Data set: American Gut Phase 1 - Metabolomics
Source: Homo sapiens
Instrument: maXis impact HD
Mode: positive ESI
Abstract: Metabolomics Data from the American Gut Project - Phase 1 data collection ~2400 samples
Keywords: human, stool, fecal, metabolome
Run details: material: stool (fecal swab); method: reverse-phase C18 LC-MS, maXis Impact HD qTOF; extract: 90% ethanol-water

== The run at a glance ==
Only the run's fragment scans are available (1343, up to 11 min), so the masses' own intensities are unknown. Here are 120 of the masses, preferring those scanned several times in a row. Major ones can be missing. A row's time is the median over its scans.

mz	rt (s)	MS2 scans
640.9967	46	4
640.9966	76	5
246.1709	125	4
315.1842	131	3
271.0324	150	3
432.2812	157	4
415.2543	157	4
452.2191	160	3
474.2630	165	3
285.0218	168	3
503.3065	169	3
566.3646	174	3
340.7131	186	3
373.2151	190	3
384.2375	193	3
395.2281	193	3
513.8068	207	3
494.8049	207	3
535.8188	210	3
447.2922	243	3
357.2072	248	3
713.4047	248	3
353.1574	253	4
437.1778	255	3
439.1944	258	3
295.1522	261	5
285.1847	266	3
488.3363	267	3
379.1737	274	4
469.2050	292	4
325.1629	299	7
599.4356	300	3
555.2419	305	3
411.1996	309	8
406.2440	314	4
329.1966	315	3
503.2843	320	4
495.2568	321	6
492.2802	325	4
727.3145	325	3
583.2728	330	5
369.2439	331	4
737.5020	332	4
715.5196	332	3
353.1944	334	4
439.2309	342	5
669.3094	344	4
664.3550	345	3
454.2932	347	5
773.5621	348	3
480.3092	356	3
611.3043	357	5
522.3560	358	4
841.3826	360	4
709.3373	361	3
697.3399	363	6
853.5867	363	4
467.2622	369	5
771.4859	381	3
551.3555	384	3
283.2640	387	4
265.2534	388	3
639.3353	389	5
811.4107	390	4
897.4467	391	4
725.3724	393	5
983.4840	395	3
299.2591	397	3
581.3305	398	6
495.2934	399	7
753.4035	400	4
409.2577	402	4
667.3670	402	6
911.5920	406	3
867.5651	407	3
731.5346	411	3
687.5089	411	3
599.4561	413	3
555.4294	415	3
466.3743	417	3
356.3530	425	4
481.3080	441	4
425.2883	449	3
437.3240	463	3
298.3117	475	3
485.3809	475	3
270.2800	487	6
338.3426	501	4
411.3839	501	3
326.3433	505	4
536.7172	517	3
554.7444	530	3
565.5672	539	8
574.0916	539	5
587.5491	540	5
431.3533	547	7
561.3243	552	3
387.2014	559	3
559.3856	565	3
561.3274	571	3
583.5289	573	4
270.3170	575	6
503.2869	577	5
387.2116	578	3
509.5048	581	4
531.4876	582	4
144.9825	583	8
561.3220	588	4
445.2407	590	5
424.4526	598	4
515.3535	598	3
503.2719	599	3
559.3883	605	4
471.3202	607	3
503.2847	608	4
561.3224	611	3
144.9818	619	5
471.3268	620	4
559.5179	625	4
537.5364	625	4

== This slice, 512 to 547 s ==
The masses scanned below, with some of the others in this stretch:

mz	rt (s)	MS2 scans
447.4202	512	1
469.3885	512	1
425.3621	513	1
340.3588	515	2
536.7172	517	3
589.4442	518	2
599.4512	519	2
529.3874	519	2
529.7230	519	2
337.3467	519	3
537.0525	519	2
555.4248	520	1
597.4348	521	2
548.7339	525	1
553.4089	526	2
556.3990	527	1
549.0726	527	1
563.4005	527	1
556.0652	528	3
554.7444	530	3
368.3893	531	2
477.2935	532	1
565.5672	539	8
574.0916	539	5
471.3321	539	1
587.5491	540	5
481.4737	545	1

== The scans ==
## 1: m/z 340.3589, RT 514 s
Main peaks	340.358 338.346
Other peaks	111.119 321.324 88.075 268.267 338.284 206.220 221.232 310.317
Ion formula probably C22H46NO+. A better scan would help confirm this.

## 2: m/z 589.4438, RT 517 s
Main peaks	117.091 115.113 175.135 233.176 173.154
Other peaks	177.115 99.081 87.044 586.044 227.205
Ion formula probably C36H61O6+. A better scan would help confirm this. Confidence 0.85.
Annotated peaks:
  173.154: C10H21O2+
  117.091: C6H13O2+
  99.081: C6H11O+
  87.044: C4H7O2+

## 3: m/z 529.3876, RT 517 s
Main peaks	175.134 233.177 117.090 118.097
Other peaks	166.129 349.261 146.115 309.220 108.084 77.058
Ion formula probably C33H53O5+. A better scan would help confirm this.

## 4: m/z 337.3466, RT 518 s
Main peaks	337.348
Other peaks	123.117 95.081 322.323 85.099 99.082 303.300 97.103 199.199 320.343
Ion formula probably C23H45O+. A better scan would help confirm this.

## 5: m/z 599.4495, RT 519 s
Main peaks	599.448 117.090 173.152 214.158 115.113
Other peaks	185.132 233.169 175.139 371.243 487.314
Ion formula probably C32H64NaO8+. This ion alone may not settle the call.

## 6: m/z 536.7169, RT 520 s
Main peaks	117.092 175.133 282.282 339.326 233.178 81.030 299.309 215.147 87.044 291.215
By mass alone: 117.092 C6H13O2+, 87.044 C4H7O2+. No formula scored well. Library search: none.

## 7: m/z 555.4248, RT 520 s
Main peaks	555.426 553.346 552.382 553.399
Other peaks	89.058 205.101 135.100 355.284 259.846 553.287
Ion formula probably C30H60NaO7+. A better scan would help confirm this.

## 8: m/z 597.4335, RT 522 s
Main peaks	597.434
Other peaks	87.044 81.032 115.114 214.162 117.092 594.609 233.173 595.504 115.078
Ion formula probably C32H62NaO8+. This ion alone may not settle the call. Confidence 0.77.
Annotated peaks:
  597.434: C32H62NaO8+ precursor
  233.173: C12H25O4+
  87.044: C4H7O2+
  81.032: C3H6NaO+

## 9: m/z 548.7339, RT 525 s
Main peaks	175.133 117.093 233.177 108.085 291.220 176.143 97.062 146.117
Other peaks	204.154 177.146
No formula scored well. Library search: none.

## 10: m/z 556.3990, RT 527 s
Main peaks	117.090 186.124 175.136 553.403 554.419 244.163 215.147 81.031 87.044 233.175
By mass alone: 87.044 C4H7O2+. No formula scored well. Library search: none.

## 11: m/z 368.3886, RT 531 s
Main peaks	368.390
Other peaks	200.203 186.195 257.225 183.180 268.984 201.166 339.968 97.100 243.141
Ion formula probably C24H50NO+. A better scan would help confirm this.

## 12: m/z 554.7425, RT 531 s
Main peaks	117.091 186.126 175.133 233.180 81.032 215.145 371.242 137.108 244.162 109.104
By mass alone: 117.091 C6H13O2+. No formula scored well. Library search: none.

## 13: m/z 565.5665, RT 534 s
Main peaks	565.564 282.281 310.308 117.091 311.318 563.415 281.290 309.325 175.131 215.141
Ion formula probably C36H73N2O2+.

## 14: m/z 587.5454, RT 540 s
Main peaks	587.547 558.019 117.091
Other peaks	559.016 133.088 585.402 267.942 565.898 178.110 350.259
Ion formula probably C36H72N2NaO2+. This ion alone may not settle the call.

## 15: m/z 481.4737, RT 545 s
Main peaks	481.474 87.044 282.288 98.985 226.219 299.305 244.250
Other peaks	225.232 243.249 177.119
Ion formula probably C30H61N2O2+. A better scan would help confirm this.

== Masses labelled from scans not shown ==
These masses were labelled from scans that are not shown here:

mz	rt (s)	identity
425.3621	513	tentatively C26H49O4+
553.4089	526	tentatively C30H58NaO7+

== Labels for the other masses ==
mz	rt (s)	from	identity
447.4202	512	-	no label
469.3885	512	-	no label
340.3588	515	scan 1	tentatively C22H46NO+
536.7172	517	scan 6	no label
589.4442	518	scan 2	tentatively C36H61O6+
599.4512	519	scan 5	tentatively C32H64NaO8+
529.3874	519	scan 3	tentatively C33H53O5+
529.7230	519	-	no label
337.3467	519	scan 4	tentatively C23H45O+
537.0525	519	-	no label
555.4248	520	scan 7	tentatively C30H60NaO7+
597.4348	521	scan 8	tentatively C32H62NaO8+
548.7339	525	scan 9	no label
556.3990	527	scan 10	no label
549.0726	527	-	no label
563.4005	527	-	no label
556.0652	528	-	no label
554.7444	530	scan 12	no label
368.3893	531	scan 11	tentatively C24H50NO+
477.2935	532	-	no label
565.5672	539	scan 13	tentatively C36H73N2O2+
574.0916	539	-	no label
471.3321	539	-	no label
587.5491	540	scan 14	tentatively C36H72N2NaO2+
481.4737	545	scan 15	tentatively C30H61N2O2+